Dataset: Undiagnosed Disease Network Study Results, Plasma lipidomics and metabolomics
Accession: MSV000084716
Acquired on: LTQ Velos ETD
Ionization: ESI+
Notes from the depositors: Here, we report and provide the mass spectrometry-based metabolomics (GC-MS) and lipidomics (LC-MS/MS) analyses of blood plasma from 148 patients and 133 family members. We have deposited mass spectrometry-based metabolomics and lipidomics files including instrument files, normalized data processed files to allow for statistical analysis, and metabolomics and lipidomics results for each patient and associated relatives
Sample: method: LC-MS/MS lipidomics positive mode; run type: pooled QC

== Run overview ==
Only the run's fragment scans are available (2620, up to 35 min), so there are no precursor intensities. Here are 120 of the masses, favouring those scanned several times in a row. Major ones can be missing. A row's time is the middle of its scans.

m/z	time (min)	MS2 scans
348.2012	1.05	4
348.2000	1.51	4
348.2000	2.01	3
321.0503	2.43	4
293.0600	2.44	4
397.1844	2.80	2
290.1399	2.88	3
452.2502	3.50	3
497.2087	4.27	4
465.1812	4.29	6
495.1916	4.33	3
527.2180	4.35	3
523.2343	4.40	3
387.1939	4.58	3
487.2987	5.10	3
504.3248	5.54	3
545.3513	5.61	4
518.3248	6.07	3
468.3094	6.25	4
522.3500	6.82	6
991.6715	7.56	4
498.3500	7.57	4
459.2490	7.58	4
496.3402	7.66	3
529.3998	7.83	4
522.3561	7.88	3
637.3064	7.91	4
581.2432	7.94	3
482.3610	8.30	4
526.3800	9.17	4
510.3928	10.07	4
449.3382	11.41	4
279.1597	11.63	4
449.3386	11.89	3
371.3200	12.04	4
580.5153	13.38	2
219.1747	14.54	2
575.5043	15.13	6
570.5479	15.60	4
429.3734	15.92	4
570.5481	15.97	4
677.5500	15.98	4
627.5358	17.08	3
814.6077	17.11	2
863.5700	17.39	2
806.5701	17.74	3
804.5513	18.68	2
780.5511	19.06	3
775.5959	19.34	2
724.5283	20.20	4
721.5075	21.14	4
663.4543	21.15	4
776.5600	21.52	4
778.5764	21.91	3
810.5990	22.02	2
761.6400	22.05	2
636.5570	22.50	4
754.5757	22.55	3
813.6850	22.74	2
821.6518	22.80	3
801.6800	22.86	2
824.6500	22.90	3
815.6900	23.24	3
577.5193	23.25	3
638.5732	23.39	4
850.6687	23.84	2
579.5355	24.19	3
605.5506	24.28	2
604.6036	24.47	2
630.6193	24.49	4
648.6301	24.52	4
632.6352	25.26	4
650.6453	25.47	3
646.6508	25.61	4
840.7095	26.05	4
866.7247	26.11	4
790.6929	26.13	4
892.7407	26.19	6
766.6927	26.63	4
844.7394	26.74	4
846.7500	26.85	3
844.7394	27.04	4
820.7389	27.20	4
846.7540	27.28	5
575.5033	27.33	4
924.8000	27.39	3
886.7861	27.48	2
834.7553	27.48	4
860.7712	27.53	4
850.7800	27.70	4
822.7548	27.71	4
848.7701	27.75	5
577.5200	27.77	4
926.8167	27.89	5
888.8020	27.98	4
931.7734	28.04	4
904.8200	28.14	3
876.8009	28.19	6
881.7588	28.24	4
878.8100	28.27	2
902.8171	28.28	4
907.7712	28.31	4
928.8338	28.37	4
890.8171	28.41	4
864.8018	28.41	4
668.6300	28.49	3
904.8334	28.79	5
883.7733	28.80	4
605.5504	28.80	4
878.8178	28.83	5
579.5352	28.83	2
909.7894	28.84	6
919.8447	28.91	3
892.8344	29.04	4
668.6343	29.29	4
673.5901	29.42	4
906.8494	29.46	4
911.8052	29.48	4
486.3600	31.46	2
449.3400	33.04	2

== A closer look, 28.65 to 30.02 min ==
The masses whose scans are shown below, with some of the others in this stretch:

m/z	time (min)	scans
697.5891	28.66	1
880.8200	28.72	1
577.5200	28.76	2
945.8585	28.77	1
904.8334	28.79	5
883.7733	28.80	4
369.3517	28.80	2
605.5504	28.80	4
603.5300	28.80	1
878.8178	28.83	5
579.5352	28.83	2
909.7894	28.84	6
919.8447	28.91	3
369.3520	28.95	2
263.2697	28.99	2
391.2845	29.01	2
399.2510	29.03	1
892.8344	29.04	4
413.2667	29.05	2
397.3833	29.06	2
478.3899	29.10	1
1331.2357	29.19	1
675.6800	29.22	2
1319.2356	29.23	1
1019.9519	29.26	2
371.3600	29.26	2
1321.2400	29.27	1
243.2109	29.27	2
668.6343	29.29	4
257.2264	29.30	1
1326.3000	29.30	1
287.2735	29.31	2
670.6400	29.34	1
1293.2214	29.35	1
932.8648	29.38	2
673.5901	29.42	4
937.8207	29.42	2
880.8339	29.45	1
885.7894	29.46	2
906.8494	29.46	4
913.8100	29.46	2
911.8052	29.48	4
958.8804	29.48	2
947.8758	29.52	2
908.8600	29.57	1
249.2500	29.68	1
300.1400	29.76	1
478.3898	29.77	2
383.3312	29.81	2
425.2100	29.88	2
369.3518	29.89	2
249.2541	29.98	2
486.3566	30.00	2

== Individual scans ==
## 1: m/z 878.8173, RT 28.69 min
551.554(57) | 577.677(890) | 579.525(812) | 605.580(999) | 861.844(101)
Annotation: Best ion formula, uncertain: C55H108NO6+.

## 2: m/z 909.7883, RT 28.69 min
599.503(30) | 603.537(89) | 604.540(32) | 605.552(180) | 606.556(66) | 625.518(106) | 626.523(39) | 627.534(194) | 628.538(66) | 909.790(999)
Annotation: Ion C57H106NaO6+, likely [M+Na]+ of C57H106O6; structure open. Class: Glycerolipids.
Peak assignments:
909.790: C57H106NaO6+ precursor
625.518: C39H70NaO4+
605.552: C39H73O4+
603.537: C39H71O4+

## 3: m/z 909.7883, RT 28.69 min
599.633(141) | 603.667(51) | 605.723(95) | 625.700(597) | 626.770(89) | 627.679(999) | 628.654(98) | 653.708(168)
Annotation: Ion C57H106NaO6+, likely [M+Na]+ of C57H106O6; structure open. Class: Glycerolipids. A better scan would help confirm this.

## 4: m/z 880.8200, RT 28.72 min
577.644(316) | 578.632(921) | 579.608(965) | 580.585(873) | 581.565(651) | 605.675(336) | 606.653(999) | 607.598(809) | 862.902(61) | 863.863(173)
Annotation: Best ion formula, uncertain: C55H108NO6+. What was isolated is the M+2 isotope of that ion.

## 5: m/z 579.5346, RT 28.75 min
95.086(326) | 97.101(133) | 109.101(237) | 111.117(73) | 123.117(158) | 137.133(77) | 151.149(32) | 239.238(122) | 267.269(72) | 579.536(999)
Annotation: Best ion formula, uncertain: C37H71O4+.
Peak assignments:
579.536: C37H71O4+ precursor
267.269: C18H35O+
239.238: C16H31O+
151.149: C11H19+
137.133: C10H17+
123.117: C9H15+
111.117: C8H15+
109.101: C8H13+
97.101: C7H13+
95.086: C7H11+

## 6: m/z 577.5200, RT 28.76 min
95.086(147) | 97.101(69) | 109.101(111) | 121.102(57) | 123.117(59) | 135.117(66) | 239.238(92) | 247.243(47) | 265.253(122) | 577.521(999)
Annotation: The ion is C37H69O4+. Class: Glycerolipids.
Peak assignments:
577.521: C37H69O4+ precursor
265.253: C18H33O+
247.243: C18H31+
239.238: C16H31O+
135.117: C10H15+
123.117: C9H15+
121.102: C9H13+
109.101: C8H13+
97.101: C7H13+
95.086: C7H11+

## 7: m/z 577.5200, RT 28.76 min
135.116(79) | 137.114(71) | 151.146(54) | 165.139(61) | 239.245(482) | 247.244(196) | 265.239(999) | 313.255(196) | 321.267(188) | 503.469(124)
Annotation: The ion is C37H69O4+. A better scan would help confirm this.

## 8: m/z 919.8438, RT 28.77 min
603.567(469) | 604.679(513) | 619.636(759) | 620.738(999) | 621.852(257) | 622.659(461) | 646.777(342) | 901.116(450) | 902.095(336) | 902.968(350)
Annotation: Best ion formula, uncertain: C57H111N2O6+. Another ion of the same compound would help confirm this.

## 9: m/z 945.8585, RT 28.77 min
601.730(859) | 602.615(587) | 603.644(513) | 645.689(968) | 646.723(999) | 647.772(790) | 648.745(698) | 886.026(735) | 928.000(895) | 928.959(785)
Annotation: Best ion formula, uncertain: C59H113N2O6+. Another ion of the same compound would help confirm this.

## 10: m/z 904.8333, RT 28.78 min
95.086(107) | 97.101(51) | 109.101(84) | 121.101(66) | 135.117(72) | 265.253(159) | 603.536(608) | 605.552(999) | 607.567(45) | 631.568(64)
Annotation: Appears at about the same time as scan 2, and the two masses fit one molecule, C57H106O6, as [M+Na]+ there and [M+NH4]+ here. Level 3: TG 54:2 | C57H106O6 | [M+NH4]+.
Peak assignments:
631.568: C41H75O4+
607.567: C39H75O4+
605.552: C39H73O4+
603.536: C39H71O4+
265.253: C18H33O+
135.117: C10H15+
121.101: C9H13+
109.101: C8H13+
97.101: C7H13+
95.086: C7H11+

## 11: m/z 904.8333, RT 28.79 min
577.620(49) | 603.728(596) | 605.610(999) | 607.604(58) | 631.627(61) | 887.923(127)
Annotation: Comes out with scan 2, and the two masses fit one molecule, C57H106O6, as [M+Na]+ there and [M+NH4]+ here. That would make the ion C57H110NO6+.
Peak assignments:
607.604: C40H79O3+

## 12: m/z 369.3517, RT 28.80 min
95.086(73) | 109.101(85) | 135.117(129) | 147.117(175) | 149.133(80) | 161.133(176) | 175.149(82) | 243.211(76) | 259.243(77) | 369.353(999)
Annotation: The ion is C27H45+. Class: Steroids and steroid derivatives.
Peak assignments:
369.353: C27H45+ precursor
259.243: C19H31+
243.211: C18H27+
175.149: C13H19+
161.133: C12H17+
149.133: C11H17+
147.117: C11H15+
135.117: C10H15+
109.101: C8H13+
95.086: C7H11+

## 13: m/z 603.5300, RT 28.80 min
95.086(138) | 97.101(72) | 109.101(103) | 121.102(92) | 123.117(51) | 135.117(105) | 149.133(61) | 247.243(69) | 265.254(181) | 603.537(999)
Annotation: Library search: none. Formula candidates: C34H71N2O6+, score 0.46. By mass alone: 149.133 C11H17+, 135.117 C10H15+, 123.117 C9H15+, 121.102 C9H13+, 109.101 C8H13+, 97.101 C7H13+, 95.086 C7H11+.

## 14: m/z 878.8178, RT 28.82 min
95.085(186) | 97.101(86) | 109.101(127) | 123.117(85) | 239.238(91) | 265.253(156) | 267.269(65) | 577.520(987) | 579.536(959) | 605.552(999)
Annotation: triacylglycerol; TG 52:1; C55H104O6; [M+NH4]+.
Peak assignments:
605.552: C39H73O4+
579.536: C37H71O4+
577.520: C37H69O4+
267.269: C18H35O+
265.253: C18H33O+
239.238: C16H31O+
123.117: C9H15+
109.101: C8H13+
97.101: C7H13+
95.085: C7H11+

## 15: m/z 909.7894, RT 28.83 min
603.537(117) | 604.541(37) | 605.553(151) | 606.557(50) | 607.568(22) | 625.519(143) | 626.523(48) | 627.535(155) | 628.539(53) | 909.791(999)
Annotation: Elutes with scan 10, and the two masses fit one molecule, C57H106O6, as [M+NH4]+ there and [M+Na]+ here. So this ion is probably C57H106NaO6+.
Peak assignments:
909.791: C57H106NaO6+ precursor
625.519: C39H70NaO4+
605.553: C39H73O4+
603.537: C39H71O4+

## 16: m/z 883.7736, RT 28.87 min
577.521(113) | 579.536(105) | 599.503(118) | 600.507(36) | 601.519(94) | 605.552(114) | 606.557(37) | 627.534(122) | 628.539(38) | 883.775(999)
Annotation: Appears at about the same time as scan 14, and together they fit one molecule, C55H104O6, as [M+NH4]+ there and [M+Na]+ here. The ion is then C55H104NaO6+.
Peak assignments:
883.775: C55H104NaO6+ precursor
627.534: C39H72NaO4+
605.552: C39H73O4+
599.503: C37H68NaO4+
579.536: C37H71O4+
577.521: C37H69O4+

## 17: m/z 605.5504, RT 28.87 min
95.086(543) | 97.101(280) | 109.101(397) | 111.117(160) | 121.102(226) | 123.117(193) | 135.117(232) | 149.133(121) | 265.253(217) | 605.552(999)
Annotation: The ion is C39H73O4+. Class: Glycerolipids.
Peak assignments:
605.552: C39H73O4+ precursor
265.253: C18H33O+
149.133: C11H17+
135.117: C10H15+
123.117: C9H15+
121.102: C9H13+
111.117: C8H15+
109.101: C8H13+
97.101: C7H13+
95.086: C7H11+

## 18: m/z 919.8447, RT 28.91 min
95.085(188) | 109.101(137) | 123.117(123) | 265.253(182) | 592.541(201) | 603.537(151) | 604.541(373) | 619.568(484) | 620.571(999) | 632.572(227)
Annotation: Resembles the [M+NH4]+ spectrum of TG 53:2 (m/z 890.8171); the precursor differs by +CH3N. Likely C57H107NO6, observed as [M+NH4]+. Treat the relationship as a lead only.
Peak assignments:
619.568: C40H75O4+
603.537: C39H71O4+
265.253: C18H33O+
123.117: C9H15+
109.101: C8H13+
95.085: C7H11+

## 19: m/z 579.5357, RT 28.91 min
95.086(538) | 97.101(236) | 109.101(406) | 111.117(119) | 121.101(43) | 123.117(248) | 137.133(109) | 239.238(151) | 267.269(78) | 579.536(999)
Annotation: The ion is C37H71O4+. Class: Glycerolipids.
Peak assignments:
579.536: C37H71O4+ precursor
267.269: C18H35O+
239.238: C16H31O+
137.133: C10H17+
123.117: C9H15+
121.101: C9H13+
111.117: C8H15+
109.101: C8H13+
97.101: C7H13+
95.086: C7H11+

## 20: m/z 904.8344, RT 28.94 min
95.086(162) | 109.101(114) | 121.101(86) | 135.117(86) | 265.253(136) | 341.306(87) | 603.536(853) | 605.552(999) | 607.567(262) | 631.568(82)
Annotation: This mass peaks at the same time as that of scan 2, and together they fit one molecule, C57H106O6, as [M+Na]+ there and [M+NH4]+ here. Lipid: TG 54:2 (C57H106O6, [M+NH4]+).
Peak assignments:
631.568: C41H75O4+
607.567: C39H75O4+
605.552: C39H73O4+
603.536: C39H71O4+
341.306: C21H41O3+
265.253: C18H33O+
135.117: C10H15+
121.101: C9H13+
109.101: C8H13+
95.086: C7H11+

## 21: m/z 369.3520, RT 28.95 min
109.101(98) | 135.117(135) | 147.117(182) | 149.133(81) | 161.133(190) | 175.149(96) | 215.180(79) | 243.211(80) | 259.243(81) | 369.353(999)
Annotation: The ion is C27H45+. Class: Steroids and steroid derivatives.
Peak assignments:
369.353: C27H45+ precursor
259.243: C19H31+
243.211: C18H27+
215.180: C16H23+
175.149: C13H19+
161.133: C12H17+
149.133: C11H17+
147.117: C11H15+
135.117: C10H15+
109.101: C8H13+

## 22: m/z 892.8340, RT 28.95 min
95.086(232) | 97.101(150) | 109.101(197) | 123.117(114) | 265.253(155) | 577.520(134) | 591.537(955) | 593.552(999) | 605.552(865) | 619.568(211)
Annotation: [M+NH4]+ of TG 53:1, C56H106O6 (rule-based lipid annotation). Sum composition; the individual chains are not resolved.
Peak assignments:
619.568: C40H75O4+
605.552: C39H73O4+
593.552: C38H73O4+
591.537: C38H71O4+
577.520: C37H69O4+
265.253: C18H33O+
123.117: C9H15+
109.101: C8H13+
97.101: C7H13+
95.086: C7H11+

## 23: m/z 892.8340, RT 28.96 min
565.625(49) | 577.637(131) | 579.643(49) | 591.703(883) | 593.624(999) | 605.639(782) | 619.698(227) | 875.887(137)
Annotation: Best ion formula, uncertain: C56H110NO6+.

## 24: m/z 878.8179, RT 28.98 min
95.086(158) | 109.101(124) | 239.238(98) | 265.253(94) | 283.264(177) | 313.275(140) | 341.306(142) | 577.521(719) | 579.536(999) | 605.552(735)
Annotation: Lipid: TG 52:1 (C55H104O6, [M+NH4]+). Sum composition; the individual chains are not resolved.
Peak assignments:
605.552: C39H73O4+
579.536: C37H71O4+
577.521: C37H69O4+
341.306: C21H41O3+
313.275: C19H37O3+
283.264: C18H35O2+
265.253: C18H33O+
239.238: C16H31O+
109.101: C8H13+
95.086: C7H11+

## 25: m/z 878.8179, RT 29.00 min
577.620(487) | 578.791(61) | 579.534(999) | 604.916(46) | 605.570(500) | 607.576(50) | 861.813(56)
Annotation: Ion C55H108NO6+, likely [M+NH4]+ of C55H104O6; structure open. Class: Glycerolipids.
Peak assignments:
579.534: C37H71O4+

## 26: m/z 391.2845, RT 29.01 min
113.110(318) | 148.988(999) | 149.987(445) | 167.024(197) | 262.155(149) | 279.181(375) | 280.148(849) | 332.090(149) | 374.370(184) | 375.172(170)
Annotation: The ion is C24H39O4+. A better scan would help confirm this. Some main peaks are unassigned, so the spectrum may be mixed.

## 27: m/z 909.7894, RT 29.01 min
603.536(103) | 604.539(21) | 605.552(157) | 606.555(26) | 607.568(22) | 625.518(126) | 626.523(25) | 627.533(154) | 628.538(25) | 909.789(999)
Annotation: This mass peaks at the same time as that of scan 10, and together they fit one molecule, C57H106O6, as [M+NH4]+ there and [M+Na]+ here. That would make the ion C57H106NaO6+.
Peak assignments:
909.789: C57H106NaO6+ precursor
625.518: C39H70NaO4+
607.568: C39H75O4+

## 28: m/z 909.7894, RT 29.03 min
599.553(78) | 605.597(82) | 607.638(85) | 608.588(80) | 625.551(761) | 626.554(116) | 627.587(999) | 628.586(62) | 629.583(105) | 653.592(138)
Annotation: This mass peaks at the same time as that of scan 10, and together they fit one molecule, C57H106O6, as [M+NH4]+ there and [M+Na]+ here. So this ion is probably C57H106NaO6+.

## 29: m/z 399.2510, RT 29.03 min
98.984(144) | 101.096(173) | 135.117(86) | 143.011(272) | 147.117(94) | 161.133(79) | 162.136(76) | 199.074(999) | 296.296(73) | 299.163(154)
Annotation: Likely Tri(butoxyethyl)phosphate, CCCCOCCOP(=O)(OCCOCCCC)OCCOCCCC (C18H39O7P, [M+H]+). Class: Organic phosphoric acids and derivatives.
Ranked candidates for C18H39O7P [M+H]+:
85% Tri(butoxyethyl)phosphate, CCCCOCCOP(=O)(OCCOCCCC)OCCOCCCC
15% other
Peak assignments:
299.163: C12H28O6P+
199.074: C6H16O5P+
161.133: C12H17+
147.117: C11H15+
143.011: C2H8O5P+
135.117: C10H15+
101.096: C6H13O+
98.984: H4O4P+

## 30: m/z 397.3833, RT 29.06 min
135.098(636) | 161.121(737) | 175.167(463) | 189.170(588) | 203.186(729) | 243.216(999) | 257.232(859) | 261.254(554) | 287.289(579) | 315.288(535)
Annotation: Best ion formula, uncertain: C29H49+. A better scan would help confirm this. Some main peaks are unassigned, so the spectrum may be mixed.

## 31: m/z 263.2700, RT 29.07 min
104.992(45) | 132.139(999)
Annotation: Best ion formula, uncertain: C14H35N2O2+.
Peak assignments:
132.139: C7H18NO+

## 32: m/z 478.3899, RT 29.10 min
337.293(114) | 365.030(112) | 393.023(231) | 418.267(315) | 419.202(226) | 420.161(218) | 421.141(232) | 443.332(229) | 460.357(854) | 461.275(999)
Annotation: Best ion formula, uncertain: C29H52NO4+. A better scan would help confirm this.

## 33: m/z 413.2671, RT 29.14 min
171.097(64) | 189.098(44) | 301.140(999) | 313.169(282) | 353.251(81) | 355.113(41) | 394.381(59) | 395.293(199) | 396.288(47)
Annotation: Best ion formula, uncertain: C24H38NaO4+.

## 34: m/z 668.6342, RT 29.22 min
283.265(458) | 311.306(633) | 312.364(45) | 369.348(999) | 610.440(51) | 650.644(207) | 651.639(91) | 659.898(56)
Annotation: Best ion formula, uncertain: C45H82NO2+. Some main peaks are unassigned, so the spectrum may be mixed.

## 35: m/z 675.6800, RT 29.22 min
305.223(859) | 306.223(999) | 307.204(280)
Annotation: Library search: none. Formula candidates: C44H87N2O2+, score 0.17.

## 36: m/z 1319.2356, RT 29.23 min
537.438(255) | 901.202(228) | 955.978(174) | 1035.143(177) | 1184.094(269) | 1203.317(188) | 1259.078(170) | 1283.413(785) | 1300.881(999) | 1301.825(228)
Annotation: Best ion formula, uncertain: C90H160NO4+. Another ion of the same compound would help confirm this.

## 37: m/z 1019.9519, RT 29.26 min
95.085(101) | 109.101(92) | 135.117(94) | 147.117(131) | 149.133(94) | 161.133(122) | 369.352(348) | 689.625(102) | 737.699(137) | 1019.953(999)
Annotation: Ion C72H123O2+, likely [M+H]+ of C72H122O2; structure open. A better scan would help confirm this.
Ranked candidates for C72H122O2 [M+H]+:
25% CC(C)CCCC(C)C1CCC2C3CC=C4CC(CCCCCCCCC=CCCCCCCCC(=O)OC5CCC6(C)C(=CCC7C6CCC6(C)C(C(C)CCCC(C)C)CCC76)C5)CCC4(C)C3CCC12C
75% other
Peak assignments:
1019.953: C72H123O2+ precursor
737.699: C54H89+
689.625: C48H81O2+
369.352: C27H45+
161.133: C12H17+
149.133: C11H17+
147.117: C11H15+
135.117: C10H15+
109.101: C8H13+
95.085: C7H11+

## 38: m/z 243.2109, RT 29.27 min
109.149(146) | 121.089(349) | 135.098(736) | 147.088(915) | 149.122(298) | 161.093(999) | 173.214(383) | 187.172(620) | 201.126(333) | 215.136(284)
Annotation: The ion is C18H27+. A better scan would help confirm this. Some main peaks are unassigned, so the spectrum may be mixed.

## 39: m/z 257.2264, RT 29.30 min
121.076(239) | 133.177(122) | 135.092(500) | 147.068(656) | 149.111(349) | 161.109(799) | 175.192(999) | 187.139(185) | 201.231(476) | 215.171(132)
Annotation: The ion is C19H29+. A better scan would help confirm this. Some main peaks are unassigned, so the spectrum may be mixed.

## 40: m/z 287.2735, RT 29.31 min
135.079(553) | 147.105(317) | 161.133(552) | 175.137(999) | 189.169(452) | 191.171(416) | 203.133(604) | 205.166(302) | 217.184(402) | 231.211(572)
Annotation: The ion is C21H35+. A better scan would help confirm this. Some main peaks are unassigned, so the spectrum may be mixed.

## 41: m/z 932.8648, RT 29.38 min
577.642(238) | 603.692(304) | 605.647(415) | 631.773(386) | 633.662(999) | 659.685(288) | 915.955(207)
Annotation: Best ion formula, uncertain: C59H114NO6+. A better scan would help confirm this.

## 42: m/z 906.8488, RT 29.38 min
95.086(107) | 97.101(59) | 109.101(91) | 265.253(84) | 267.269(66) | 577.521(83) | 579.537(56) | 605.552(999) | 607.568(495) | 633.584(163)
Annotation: Lipid: TG 54:1 (C57H108O6, [M+NH4]+).
Peak assignments:
633.584: C41H77O4+
607.568: C39H75O4+
605.552: C39H73O4+
579.537: C37H71O4+
577.521: C37H69O4+
267.269: C18H35O+
265.253: C18H33O+
109.101: C8H13+
97.101: C7H13+
95.086: C7H11+

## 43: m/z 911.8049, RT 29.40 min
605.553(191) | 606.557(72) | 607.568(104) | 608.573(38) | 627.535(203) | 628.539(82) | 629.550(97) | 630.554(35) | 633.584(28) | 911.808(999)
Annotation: Elutes with scan 42, and together they fit one molecule, C57H108O6, as [M+NH4]+ there and [M+Na]+ here. The ion is then C57H108NaO6+.
Peak assignments:
911.808: C57H108NaO6+ precursor
633.584: C41H77O4+
627.535: C39H72NaO4+
607.568: C39H75O4+
605.553: C39H73O4+

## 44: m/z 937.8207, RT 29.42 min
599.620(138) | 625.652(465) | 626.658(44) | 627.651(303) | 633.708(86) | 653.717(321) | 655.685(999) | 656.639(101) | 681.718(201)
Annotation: The ion is C59H110NaO6+. A better scan would help confirm this.

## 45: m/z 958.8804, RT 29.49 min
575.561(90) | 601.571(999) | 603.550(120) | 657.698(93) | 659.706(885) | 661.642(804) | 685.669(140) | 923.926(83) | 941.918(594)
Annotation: The ion is C61H116NO6+. A better scan would help confirm this.

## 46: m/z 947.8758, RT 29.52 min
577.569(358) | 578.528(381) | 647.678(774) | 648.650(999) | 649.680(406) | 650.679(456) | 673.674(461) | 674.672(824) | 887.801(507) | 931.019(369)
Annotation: Best ion formula, uncertain: C59H115N2O6+. A better scan would help confirm this.

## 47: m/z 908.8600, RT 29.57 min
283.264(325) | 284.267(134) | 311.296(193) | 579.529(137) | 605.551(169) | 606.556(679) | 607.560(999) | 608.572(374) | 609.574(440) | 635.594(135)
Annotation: The ion is C57H114NO6+. A better scan would help confirm this.

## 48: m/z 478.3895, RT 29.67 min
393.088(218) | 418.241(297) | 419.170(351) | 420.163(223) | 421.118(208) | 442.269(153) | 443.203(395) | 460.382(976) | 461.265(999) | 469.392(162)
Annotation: Best ion formula, uncertain: C29H52NO4+.

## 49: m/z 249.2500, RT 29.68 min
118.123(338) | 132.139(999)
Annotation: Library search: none. No formula scored well.

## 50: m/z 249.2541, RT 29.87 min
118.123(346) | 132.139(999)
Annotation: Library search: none. No formula scored well. By mass alone: 132.139 C7H18NO+, 118.123 C6H16NO+.

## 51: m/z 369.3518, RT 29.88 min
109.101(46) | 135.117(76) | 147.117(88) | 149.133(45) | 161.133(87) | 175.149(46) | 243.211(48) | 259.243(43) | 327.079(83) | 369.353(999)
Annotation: [M+H-H2O]+ of C27H46O; best candidate, uncertain: Cholesterol, CC(C)CCCC(C)C1CCC2C3CC=C4CC(O)CCC4(C)C3CCC12C. Class: Steroids and steroid derivatives.
Ranked candidates for C27H46O [M+H-H2O]+:
60% Cholesterol, CC(C)CCCC(C)C1CCC2C3CC=C4CC(O)CCC4(C)C3CCC12C
40% other
Peak assignments:
369.353: C27H45+ precursor
259.243: C19H31+
243.211: C18H27+
175.149: C13H19+
161.133: C12H17+
149.133: C11H17+
147.117: C11H15+
135.117: C10H15+
109.101: C8H13+

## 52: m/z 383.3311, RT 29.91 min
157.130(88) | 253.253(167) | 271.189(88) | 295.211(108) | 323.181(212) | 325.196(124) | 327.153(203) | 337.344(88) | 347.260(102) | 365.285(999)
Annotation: Best ion formula, uncertain: C27H43O+. A better scan would help confirm this.

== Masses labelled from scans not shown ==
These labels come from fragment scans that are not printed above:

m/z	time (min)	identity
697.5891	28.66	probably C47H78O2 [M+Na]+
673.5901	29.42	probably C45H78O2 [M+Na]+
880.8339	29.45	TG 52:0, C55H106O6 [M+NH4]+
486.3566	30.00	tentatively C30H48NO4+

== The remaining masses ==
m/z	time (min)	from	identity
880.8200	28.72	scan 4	perhaps an isotope peak of C55H108NO6+
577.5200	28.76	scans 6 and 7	C37H69O4+
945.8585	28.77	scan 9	tentatively C59H113N2O6+
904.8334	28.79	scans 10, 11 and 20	TG 54:2, C57H106O6 [M+NH4]+
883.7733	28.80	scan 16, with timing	probably [M+Na]+ of the molecule that gives 878.8178 (TG 52:1)
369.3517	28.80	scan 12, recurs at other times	C27H45+ (perhaps background, or a peak's tail)
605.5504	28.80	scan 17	C39H73O4+
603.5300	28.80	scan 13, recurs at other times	unknown (perhaps background, or a peak's tail)
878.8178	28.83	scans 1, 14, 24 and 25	TG 52:1, C55H104O6 [M+NH4]+
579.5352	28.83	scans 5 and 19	tentatively C37H71O4+
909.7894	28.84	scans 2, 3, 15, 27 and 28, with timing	probably [M+Na]+ of the molecule that gives 904.8334 (TG 54:2)
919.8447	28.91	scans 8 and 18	probably C57H107NO6 [M+NH4]+
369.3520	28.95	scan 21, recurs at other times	C27H45+ (perhaps background, or a peak's tail)
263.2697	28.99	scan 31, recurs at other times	tentatively C14H35N2O2+ (perhaps background, or a peak's tail)
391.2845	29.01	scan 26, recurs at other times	probably C24H39O4+ (the spectrum may be mixed) (perhaps background, or a peak's tail)
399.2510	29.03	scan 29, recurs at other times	likely Tri(butoxyethyl)phosphate, C18H39O7P [M+H]+, usually a lab contaminant (perhaps background, or a peak's tail)
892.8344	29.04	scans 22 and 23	TG 53:1, C56H106O6 [M+NH4]+
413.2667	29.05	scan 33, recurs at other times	tentatively C24H38NaO4+ (perhaps background, or a peak's tail)
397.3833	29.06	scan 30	tentatively C29H49+ (the spectrum may be mixed)
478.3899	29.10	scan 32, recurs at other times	tentatively C29H52NO4+ (perhaps background, or a peak's tail)
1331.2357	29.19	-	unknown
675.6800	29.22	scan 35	unknown
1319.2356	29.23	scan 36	tentatively C90H160NO4+
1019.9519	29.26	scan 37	probably C72H122O2 [M+H]+
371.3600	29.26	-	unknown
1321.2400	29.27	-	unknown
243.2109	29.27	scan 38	probably C18H27+ (the spectrum may be mixed)
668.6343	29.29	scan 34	tentatively C45H82NO2+ (the spectrum may be mixed)
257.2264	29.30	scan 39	probably C19H29+ (the spectrum may be mixed)
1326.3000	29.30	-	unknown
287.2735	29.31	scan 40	probably C21H35+ (the spectrum may be mixed)
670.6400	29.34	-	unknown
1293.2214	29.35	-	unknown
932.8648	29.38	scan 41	tentatively C59H114NO6+
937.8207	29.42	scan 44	probably C59H110NaO6+
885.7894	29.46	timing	probably [M+Na]+ of the molecule that gives 880.8339 (TG 52:0)
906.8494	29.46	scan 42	TG 54:1, C57H108O6 [M+NH4]+
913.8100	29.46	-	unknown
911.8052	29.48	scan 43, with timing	probably [M+Na]+ of the molecule that gives 906.8494 (TG 54:1)
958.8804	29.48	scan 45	probably C61H116NO6+
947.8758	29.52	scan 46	tentatively C59H115N2O6+
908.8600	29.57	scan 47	probably C57H114NO6+
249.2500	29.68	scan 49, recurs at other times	unknown (perhaps background, or a peak's tail)
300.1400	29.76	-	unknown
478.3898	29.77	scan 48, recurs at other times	tentatively C29H52NO4+ (perhaps background, or a peak's tail)
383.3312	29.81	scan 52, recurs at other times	tentatively C27H43O+ (perhaps background, or a peak's tail)
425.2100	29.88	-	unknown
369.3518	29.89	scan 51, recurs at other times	tentatively Cholesterol, C27H46O [M+H-H2O]+ (perhaps background, or a peak's tail)
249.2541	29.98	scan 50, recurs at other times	unknown (perhaps background, or a peak's tail)

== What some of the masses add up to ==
- At 28.79 min, 2 masses probably come from one molecule, TG 54:2 (C57H106O6): 904.8334 [M+NH4]+ and 909.7894 [M+Na]+.
- At 28.83 min, 2 masses probably come from one molecule, TG 52:1 (C55H104O6): 878.8178 [M+NH4]+ and 883.7733 [M+Na]+.
- At 29.45 min, 2 masses probably come from one molecule, TG 52:0 (C55H106O6): 880.8339 [M+NH4]+ and 885.7894 [M+Na]+.
- At 29.46 min, 2 masses probably come from one molecule, TG 54:1 (C57H108O6): 906.8494 [M+NH4]+ and 911.8052 [M+Na]+.